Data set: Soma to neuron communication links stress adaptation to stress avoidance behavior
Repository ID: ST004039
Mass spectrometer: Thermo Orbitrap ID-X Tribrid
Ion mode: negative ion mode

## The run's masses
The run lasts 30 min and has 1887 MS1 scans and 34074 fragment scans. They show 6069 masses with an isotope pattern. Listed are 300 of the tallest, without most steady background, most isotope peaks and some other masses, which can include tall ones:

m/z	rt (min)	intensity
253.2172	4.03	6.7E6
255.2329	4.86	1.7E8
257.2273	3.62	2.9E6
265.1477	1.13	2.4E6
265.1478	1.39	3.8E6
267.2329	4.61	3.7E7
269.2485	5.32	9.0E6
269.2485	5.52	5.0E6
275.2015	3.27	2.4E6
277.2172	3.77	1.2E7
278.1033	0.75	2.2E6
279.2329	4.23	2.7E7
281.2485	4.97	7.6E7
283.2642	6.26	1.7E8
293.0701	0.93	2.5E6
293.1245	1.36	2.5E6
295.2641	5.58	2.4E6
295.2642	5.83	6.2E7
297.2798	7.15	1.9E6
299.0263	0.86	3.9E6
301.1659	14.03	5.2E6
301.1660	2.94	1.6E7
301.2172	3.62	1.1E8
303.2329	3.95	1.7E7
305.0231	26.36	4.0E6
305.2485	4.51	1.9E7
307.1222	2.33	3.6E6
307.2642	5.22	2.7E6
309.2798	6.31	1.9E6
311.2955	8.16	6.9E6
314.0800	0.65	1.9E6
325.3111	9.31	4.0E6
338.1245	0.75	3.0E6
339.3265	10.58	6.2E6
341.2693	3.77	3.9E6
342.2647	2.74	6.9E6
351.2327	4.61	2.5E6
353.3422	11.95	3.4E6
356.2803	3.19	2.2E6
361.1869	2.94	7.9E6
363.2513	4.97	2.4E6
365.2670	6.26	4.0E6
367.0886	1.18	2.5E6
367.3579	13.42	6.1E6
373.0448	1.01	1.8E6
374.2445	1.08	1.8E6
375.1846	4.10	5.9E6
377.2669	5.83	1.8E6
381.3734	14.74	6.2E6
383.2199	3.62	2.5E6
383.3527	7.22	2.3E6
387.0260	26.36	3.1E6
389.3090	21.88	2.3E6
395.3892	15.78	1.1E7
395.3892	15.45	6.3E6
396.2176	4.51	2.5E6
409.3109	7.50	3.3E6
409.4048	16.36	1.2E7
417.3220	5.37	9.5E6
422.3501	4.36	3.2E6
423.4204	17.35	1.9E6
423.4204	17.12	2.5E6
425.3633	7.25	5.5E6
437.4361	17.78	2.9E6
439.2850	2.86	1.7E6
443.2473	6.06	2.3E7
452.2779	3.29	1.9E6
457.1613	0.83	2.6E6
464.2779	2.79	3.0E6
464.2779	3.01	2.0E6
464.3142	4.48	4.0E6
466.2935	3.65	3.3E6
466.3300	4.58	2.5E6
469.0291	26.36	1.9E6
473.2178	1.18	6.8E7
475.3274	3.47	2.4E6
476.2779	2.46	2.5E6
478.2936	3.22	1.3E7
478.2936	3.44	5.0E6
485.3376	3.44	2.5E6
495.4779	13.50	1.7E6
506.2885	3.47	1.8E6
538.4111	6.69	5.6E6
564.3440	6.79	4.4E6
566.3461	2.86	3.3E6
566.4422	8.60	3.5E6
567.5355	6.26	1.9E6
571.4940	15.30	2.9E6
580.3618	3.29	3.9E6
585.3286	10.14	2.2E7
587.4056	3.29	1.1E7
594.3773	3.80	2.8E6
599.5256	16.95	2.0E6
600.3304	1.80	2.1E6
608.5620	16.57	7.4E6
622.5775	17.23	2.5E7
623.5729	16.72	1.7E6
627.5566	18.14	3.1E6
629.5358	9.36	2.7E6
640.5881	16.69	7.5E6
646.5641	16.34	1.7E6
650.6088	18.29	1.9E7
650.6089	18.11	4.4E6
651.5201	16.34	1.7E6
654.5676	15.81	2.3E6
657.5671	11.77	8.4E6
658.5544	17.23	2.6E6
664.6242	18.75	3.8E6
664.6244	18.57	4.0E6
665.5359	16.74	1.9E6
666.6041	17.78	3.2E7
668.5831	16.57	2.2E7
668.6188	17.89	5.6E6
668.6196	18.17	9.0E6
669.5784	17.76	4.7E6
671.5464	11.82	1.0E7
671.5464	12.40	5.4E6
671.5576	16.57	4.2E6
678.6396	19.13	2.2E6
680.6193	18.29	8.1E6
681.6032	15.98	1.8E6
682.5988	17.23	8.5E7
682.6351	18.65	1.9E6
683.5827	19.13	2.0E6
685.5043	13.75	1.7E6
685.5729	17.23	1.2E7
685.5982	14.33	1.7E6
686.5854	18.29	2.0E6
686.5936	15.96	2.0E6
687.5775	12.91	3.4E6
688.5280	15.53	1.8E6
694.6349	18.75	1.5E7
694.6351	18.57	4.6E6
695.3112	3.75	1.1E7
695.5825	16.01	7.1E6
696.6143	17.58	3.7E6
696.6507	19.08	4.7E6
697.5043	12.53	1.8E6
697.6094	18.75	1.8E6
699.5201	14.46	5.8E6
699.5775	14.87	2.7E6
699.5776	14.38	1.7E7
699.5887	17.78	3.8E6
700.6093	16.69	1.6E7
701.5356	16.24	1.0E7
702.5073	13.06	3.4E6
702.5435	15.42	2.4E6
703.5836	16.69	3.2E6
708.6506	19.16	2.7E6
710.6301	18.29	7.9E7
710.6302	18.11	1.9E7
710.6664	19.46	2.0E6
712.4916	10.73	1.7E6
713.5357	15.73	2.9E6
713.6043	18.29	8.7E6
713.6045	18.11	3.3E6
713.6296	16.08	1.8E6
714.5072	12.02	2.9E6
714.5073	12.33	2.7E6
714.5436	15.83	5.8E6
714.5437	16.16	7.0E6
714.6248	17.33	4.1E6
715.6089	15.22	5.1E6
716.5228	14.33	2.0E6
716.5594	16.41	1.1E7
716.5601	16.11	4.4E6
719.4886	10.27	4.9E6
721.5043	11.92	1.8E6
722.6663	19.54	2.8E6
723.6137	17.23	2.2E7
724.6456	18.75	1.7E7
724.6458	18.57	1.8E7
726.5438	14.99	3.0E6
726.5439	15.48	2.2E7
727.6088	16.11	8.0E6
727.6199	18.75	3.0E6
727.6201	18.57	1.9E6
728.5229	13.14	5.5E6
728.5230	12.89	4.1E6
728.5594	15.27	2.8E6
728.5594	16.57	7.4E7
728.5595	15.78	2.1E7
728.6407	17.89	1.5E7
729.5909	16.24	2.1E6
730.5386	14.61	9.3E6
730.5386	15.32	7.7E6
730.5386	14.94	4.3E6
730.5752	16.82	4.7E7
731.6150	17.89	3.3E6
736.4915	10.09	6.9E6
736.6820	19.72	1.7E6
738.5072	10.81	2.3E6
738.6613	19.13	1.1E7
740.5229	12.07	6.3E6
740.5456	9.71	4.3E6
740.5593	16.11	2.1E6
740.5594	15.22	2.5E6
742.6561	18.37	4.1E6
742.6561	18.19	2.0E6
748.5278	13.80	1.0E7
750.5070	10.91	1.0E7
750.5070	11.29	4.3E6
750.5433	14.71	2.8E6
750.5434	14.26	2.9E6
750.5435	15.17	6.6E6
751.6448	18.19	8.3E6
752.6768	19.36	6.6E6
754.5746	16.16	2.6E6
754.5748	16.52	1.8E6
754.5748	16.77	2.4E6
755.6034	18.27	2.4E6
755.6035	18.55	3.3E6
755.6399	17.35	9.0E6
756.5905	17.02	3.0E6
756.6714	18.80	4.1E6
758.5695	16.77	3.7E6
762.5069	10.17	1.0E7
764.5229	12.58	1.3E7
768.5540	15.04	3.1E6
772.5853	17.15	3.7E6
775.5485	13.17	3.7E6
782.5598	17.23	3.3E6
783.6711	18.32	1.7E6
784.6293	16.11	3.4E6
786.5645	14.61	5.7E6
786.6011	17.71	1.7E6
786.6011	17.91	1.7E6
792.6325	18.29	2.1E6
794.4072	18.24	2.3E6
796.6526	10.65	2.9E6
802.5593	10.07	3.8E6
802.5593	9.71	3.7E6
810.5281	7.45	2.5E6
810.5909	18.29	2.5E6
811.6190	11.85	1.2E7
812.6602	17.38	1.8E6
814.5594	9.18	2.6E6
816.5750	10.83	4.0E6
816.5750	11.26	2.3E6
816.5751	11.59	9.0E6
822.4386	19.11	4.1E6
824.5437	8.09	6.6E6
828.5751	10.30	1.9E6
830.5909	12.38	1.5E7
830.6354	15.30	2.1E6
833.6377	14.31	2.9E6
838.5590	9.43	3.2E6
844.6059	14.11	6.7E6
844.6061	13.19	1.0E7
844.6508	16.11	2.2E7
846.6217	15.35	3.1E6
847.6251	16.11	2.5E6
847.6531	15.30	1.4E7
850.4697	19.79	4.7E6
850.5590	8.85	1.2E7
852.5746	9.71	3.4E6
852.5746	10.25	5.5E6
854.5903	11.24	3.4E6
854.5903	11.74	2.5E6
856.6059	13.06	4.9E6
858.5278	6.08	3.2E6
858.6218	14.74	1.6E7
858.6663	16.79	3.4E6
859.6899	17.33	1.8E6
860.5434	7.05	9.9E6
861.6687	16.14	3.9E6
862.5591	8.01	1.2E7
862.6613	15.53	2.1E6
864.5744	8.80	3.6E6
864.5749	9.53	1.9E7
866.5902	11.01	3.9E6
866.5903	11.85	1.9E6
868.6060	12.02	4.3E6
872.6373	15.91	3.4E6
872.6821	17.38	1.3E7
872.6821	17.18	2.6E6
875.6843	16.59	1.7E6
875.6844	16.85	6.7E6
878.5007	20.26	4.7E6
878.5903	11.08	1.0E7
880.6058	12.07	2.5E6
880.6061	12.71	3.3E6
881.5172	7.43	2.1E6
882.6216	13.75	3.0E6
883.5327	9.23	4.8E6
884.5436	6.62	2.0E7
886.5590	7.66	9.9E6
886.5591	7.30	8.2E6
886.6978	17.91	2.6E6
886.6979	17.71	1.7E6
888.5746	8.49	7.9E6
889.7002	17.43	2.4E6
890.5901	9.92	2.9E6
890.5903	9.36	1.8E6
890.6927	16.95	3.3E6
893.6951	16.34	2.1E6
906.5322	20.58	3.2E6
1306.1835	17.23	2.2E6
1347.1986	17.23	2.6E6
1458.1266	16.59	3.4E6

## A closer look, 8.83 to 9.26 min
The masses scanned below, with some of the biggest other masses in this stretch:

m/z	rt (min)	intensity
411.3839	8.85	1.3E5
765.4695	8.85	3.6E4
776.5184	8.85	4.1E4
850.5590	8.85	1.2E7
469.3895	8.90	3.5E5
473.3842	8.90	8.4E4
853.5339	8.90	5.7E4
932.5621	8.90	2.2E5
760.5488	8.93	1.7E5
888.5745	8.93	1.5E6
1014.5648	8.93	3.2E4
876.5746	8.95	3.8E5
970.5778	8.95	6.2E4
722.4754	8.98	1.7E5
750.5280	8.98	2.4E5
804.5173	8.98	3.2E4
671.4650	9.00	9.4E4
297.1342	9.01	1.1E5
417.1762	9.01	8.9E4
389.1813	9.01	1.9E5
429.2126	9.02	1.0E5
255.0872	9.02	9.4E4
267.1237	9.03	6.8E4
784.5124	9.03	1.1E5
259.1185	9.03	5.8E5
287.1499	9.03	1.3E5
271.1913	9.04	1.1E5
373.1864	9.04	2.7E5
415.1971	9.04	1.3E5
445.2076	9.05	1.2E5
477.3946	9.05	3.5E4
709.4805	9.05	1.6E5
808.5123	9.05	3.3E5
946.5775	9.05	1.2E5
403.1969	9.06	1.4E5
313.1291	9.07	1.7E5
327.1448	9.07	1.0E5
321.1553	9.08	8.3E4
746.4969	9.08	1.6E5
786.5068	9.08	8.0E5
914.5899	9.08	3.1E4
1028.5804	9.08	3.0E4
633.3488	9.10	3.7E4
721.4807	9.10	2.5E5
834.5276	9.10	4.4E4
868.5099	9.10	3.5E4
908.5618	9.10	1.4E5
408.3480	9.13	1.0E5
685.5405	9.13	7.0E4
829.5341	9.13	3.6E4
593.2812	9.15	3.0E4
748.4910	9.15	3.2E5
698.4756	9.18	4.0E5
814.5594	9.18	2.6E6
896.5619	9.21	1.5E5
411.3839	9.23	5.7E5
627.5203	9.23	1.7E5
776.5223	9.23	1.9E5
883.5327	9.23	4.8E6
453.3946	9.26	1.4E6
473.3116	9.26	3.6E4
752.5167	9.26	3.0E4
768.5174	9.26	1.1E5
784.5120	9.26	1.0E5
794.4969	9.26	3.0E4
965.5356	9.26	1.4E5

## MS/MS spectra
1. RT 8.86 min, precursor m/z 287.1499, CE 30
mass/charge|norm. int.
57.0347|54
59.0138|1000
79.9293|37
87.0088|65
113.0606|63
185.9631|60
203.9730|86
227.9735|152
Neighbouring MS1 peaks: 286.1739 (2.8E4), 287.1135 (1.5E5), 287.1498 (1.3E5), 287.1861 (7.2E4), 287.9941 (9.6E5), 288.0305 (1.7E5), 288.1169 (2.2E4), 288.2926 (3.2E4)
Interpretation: Ion formula probably C14H23O6-. The spectrum may be mixed.
Assigned peaks: 57.0347 = C3H5O- | 59.0138 = C2H3O2- | 87.0088 = C3H3O3- | 113.0606 = C6H9O2-

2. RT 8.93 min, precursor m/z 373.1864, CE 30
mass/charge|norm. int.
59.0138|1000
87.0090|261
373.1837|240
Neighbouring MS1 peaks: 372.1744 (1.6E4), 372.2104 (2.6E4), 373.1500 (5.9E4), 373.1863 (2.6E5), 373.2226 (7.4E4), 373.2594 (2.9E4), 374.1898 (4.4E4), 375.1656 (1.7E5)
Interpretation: Ion formula C18H29O8-; adduct and structure open.
Assigned peaks: 59.0138 = C2H3O2- | 87.0090 = C3H3O3- | 373.1837 = C18H29O8- (precursor)

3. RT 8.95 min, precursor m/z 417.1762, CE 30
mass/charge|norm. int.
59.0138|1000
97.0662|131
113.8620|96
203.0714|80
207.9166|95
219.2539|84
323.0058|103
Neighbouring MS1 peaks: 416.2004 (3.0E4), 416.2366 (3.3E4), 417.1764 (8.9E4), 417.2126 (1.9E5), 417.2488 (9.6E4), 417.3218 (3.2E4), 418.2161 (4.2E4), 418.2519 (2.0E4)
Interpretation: Ion formula probably C19H29O10-. The spectrum may be mixed.
Assigned peaks: 59.0138 = C2H3O2- | 97.0662 = C6H9O- | 203.0714 = C12H11O3-

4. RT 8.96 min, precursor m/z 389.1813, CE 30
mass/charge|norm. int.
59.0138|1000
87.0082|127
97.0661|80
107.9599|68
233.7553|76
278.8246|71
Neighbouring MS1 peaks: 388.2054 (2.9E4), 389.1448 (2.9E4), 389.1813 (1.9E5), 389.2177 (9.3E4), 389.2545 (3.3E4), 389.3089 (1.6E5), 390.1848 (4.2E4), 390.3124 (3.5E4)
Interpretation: Ion formula C18H29O9-; adduct and structure open.
Assigned peaks: 59.0138 = C2H3O2- | 87.0082 = C3H3O3- | 97.0661 = C6H9O-

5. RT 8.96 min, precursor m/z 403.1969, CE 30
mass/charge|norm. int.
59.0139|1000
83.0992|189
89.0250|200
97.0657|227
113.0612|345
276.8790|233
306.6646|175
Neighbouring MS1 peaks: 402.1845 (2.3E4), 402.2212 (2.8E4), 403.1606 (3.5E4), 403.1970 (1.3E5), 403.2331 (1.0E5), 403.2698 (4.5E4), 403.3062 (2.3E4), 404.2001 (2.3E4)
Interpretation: Ion formula C19H31O9-; adduct and structure open.
Assigned peaks: 59.0139 = C2H3O2- | 89.0250 = C3H5O3- | 97.0657 = C6H9O- | 113.0612 = C6H9O2-

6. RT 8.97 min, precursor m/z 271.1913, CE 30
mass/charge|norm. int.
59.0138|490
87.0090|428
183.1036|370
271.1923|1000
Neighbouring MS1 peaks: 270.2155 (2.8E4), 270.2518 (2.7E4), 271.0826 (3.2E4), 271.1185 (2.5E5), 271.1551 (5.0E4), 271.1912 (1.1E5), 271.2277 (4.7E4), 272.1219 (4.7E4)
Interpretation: Ion formula C15H27O4-; adduct and structure open.
Assigned peaks: 59.0138 = C2H3O2- | 87.0090 = C3H3O3- | 183.1036 = C10H15O3- (loss of C5H12O) | 271.1923 = C15H27O4- (precursor)

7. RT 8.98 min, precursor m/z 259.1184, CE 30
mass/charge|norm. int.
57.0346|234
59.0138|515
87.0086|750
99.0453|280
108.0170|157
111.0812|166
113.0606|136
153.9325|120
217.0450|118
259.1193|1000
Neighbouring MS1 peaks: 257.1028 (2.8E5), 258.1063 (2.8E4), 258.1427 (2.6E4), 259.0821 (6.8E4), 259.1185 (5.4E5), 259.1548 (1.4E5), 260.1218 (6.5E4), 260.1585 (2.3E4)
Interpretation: Ion formula C12H19O6-; adduct and structure open.
Assigned peaks: 57.0346 = C3H5O- | 59.0138 = C2H3O2- | 87.0086 = C3H3O3- | 99.0453 = C5H7O2- | 111.0812 = C7H11O- | 113.0606 = C6H9O2- | 259.1193 = C12H19O6- (precursor)

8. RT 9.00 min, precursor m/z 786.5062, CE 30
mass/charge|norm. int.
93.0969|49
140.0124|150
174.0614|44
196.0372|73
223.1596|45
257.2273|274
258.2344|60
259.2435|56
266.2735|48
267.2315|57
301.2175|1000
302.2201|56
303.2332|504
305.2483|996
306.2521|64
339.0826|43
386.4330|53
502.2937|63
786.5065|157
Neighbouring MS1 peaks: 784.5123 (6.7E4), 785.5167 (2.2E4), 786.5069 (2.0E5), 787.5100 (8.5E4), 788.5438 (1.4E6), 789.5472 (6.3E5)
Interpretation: phosphatidylethanolamine; PE 40:8; C45H74NO8P; [M-H]-.
Assigned peaks: 140.0124 = C2H7NO4P- | 196.0372 = C5H11NO5P- | 257.2273 = C19H29- | 259.2435 = C19H31- | 301.2175 = C20H29O2- | 303.2332 = C20H31O2- | 305.2483 = C20H33O2- | 502.2937 = C25H45NO7P- | 786.5065 = C45H73NO8P- (precursor)

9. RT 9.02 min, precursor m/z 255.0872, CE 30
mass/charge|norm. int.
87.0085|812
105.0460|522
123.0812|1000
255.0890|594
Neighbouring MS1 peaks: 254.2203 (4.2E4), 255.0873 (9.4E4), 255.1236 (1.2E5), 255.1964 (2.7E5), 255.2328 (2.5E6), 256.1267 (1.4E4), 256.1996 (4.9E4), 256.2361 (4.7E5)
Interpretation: Ion formula C12H15O6-; adduct and structure open.
Assigned peaks: 87.0085 = C3H3O3- | 123.0812 = C8H11O- | 255.0890 = C12H15O6- (precursor)

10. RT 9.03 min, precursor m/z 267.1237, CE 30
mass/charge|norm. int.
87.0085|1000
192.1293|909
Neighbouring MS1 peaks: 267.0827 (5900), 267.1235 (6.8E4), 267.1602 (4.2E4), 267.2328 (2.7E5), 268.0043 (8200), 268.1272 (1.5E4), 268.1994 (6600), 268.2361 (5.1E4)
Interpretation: Ion formula C14H19O5-; adduct and structure open. This ion alone may not settle the call.
Assigned peaks: 87.0085 = C3H3O3-

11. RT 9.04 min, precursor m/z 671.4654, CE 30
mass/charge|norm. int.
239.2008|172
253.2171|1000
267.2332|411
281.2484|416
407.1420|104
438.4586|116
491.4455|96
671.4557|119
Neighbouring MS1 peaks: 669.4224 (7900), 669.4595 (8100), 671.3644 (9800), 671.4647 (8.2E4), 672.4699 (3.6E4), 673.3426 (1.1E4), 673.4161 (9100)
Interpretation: Ion C37H68O8P-, likely [M-H]- of C37H69O8P; structure open. Likely class: Glycerophospholipids.
Assigned peaks: 239.2008 = C15H27O2- | 253.2171 = C16H29O2- | 267.2332 = C17H31O2- | 281.2484 = C18H33O2- | 491.4455 = C32H59O3-

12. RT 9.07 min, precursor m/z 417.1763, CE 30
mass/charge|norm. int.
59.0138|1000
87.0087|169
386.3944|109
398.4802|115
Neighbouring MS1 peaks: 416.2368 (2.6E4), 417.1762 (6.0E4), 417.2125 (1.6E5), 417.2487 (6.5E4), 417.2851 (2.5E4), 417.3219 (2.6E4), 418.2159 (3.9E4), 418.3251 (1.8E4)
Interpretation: Ion formula probably C19H29O10-. The spectrum may be mixed.
Assigned peaks: 59.0138 = C2H3O2- | 87.0087 = C3H3O3-

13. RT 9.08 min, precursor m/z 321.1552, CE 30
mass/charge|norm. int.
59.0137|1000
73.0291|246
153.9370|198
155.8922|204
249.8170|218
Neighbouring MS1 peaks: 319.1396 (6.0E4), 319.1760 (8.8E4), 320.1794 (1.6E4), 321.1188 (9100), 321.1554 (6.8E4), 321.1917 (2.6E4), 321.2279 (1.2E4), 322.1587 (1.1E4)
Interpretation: Ion formula C14H25O8-; adduct and structure open.
Assigned peaks: 59.0137 = C2H3O2- | 73.0291 = C3H5O2-

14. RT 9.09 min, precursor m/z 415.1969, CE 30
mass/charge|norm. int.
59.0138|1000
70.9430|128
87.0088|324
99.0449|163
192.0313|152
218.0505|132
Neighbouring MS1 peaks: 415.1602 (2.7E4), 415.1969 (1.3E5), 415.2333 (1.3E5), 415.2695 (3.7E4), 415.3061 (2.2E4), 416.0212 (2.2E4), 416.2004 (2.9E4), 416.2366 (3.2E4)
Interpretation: Ion formula probably C20H31O9-. The spectrum may be mixed.
Assigned peaks: 59.0138 = C2H3O2- | 87.0088 = C3H3O3- | 99.0449 = C5H7O2-

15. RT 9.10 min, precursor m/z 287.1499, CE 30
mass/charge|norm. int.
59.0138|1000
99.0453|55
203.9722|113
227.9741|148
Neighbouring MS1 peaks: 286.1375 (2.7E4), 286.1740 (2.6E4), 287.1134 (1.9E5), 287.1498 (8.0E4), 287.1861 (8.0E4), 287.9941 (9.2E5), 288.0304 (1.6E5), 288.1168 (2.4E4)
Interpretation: Ion formula probably C14H23O6-. The spectrum may be mixed.
Assigned peaks: 59.0138 = C2H3O2- | 99.0453 = C5H7O2-

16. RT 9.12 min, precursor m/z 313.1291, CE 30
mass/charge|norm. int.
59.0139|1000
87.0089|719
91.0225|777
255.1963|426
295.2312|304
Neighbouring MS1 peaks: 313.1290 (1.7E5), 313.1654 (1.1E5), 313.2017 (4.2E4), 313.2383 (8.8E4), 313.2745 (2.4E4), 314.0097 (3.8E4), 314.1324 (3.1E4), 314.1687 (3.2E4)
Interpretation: Ion formula probably C15H21O7-. A better scan would help confirm this. The spectrum may be mixed.
Assigned peaks: 59.0139 = C2H3O2- | 87.0089 = C3H3O3-

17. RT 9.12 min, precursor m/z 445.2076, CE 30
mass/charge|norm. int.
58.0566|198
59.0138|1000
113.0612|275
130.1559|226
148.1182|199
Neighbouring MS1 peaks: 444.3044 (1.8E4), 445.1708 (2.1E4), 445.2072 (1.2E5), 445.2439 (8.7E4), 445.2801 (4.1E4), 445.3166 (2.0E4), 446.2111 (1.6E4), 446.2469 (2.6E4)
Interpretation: Ion formula C21H33O10-; adduct and structure open. A better scan would help confirm this. The spectrum may be mixed.
Assigned peaks: 59.0138 = C2H3O2- | 113.0612 = C6H9O2-

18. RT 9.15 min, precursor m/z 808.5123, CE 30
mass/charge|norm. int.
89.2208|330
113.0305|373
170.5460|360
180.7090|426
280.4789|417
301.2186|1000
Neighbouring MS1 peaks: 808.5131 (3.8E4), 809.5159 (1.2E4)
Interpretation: Ion formula probably C44H75NO10P-. A better scan would help confirm this. Some main peaks are unassigned, so the spectrum may be mixed.

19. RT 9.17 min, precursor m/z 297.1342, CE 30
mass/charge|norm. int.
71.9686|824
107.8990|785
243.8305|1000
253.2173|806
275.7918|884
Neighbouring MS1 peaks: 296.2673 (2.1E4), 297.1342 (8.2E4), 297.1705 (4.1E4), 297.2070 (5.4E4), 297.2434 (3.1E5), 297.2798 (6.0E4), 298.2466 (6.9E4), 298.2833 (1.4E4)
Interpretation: Ion formula probably C15H21O6-. A better scan would help confirm this. The spectrum may be mixed.

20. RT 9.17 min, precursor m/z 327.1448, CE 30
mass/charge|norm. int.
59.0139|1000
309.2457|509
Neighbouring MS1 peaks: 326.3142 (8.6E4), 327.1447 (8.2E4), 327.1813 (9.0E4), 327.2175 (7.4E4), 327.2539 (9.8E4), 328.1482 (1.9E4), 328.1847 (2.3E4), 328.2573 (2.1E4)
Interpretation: Ion formula C16H23O7-; adduct and structure open. A better scan would help confirm this. The spectrum may be mixed.
Assigned peaks: 59.0139 = C2H3O2-

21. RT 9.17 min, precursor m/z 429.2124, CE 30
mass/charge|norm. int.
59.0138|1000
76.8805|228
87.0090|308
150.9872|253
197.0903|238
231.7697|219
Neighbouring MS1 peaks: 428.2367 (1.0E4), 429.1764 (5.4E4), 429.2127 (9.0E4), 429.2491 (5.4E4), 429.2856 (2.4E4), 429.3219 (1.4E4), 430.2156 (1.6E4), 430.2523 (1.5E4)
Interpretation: Ion formula probably C21H33O9-. A better scan would help confirm this. The spectrum may be mixed.
Assigned peaks: 59.0138 = C2H3O2- | 87.0090 = C3H3O3-

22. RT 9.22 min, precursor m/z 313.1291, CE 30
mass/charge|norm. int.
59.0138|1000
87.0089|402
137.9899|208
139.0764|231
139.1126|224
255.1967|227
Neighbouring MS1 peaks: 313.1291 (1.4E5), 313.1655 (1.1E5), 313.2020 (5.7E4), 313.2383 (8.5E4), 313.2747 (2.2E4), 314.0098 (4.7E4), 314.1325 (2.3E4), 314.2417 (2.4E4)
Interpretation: Ion formula probably C15H21O7-. A better scan would help confirm this. The spectrum may be mixed.
Assigned peaks: 59.0138 = C2H3O2- | 87.0089 = C3H3O3- | 139.0764 = C8H11O2- | 139.1126 = C9H15O-

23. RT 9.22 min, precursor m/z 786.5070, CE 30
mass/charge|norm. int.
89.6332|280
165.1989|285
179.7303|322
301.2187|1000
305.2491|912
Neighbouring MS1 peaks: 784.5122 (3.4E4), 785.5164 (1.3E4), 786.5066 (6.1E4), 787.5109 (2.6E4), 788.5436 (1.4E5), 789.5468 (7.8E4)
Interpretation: Ion formula probably C45H73NO8P-.

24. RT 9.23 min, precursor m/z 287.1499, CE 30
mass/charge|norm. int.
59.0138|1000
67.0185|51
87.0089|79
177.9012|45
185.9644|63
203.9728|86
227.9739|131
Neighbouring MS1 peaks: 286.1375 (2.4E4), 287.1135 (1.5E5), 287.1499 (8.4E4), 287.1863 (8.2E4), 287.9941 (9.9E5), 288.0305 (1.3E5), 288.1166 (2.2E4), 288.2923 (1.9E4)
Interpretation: Ion formula probably C14H23O6-. The spectrum may be mixed.
Assigned peaks: 59.0138 = C2H3O2- | 67.0185 = C4H3O- | 87.0089 = C3H3O3-

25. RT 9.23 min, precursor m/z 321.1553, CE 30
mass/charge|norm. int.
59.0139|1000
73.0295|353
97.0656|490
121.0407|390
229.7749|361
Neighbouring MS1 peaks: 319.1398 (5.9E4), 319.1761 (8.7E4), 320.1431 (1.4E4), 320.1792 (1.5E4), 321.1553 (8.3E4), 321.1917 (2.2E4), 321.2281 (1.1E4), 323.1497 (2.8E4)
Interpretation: Ion formula probably C14H25O8-.
Assigned peaks: 59.0139 = C2H3O2- | 73.0295 = C3H5O2- | 97.0656 = C6H9O-

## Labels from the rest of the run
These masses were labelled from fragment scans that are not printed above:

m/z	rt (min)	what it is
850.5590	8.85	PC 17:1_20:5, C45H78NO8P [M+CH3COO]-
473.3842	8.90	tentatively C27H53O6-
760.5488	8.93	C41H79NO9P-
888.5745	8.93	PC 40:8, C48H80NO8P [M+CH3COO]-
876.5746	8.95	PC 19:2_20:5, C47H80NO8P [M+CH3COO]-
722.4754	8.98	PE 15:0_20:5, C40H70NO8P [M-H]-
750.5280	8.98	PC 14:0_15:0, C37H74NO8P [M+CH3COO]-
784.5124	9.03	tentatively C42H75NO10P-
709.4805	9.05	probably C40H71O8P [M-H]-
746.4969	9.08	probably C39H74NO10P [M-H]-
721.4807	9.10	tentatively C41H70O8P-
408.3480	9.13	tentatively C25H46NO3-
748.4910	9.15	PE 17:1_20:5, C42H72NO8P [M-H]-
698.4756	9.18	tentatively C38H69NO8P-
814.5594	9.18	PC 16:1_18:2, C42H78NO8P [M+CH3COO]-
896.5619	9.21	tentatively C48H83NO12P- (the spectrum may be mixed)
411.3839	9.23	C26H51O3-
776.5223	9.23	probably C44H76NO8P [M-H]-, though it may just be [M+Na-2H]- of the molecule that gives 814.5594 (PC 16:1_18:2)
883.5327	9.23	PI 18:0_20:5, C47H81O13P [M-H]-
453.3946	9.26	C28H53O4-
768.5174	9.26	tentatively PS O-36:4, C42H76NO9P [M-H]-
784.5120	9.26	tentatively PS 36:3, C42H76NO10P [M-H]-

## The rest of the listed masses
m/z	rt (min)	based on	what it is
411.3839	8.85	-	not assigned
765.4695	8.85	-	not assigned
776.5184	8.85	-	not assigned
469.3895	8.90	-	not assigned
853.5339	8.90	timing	probably [M+NO3]- of the molecule that gives 850.5590 (PC 17:1_20:5)
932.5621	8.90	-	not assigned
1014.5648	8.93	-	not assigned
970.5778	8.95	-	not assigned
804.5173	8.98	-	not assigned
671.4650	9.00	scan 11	probably C37H69O8P [M-H]-
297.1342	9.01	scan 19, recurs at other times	tentatively C15H21O6- (the spectrum may be mixed) (perhaps background, or a peak's tail)
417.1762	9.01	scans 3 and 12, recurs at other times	tentatively C19H29O10- (the spectrum may be mixed) (perhaps background, or a peak's tail)
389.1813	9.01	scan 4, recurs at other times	C18H29O9- (perhaps background, or a peak's tail)
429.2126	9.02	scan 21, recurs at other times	tentatively C21H33O9- (the spectrum may be mixed) (perhaps background, or a peak's tail)
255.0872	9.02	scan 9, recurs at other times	C12H15O6- (perhaps background, or a peak's tail)
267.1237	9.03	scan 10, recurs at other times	probably C14H19O5- (perhaps background, or a peak's tail)
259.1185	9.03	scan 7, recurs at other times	C12H19O6- (perhaps background, or a peak's tail)
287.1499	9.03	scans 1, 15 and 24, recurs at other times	tentatively C14H23O6- (the spectrum may be mixed) (perhaps background, or a peak's tail)
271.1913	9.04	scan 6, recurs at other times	C15H27O4- (perhaps background, or a peak's tail)
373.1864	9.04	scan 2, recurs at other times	C18H29O8- (perhaps background, or a peak's tail)
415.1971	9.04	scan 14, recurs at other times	tentatively C20H31O9- (the spectrum may be mixed) (perhaps background, or a peak's tail)
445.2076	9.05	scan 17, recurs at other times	probably C21H33O10- (the spectrum may be mixed) (perhaps background, or a peak's tail)
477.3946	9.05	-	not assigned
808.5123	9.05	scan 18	tentatively C44H75NO10P- (the spectrum may be mixed)
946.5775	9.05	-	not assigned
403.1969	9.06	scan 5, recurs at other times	C19H31O9- (perhaps background, or a peak's tail)
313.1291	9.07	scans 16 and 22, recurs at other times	tentatively C15H21O7- (the spectrum may be mixed) (perhaps background, or a peak's tail)
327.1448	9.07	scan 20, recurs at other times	probably C16H23O7- (the spectrum may be mixed) (perhaps background, or a peak's tail)
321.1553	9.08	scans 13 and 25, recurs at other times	C14H25O8- (perhaps background, or a peak's tail)
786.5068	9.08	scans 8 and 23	PE 40:8, C45H74NO8P [M-H]-
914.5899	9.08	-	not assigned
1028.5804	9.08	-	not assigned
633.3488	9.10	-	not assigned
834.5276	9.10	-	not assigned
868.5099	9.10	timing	probably [M-H+CH3COONa]- of the molecule that gives 786.5068 (PE 40:8)
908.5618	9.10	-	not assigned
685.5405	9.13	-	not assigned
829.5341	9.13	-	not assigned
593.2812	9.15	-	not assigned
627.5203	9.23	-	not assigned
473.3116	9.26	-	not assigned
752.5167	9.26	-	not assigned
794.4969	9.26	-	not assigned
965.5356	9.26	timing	probably [M-H+CH3COONa]- of the molecule that gives 883.5327 (PI 18:0_20:5)

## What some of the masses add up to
- At 8.85 min, 2 masses probably come from one molecule, PC 17:1_20:5 (C45H78NO8P): 850.5590 [M+CH3COO]- and 853.5339 [M+NO3]-.
- At 9.08 min, 2 masses probably come from one molecule, PE 40:8 (C45H74NO8P): 786.5068 [M-H]- and 868.5099 [M-H+CH3COONa]-.
- At 9.23 min, 2 masses probably come from one molecule, PI 18:0_20:5 (C47H81O13P): 883.5327 [M-H]- and 965.5356 [M-H+CH3COONa]-.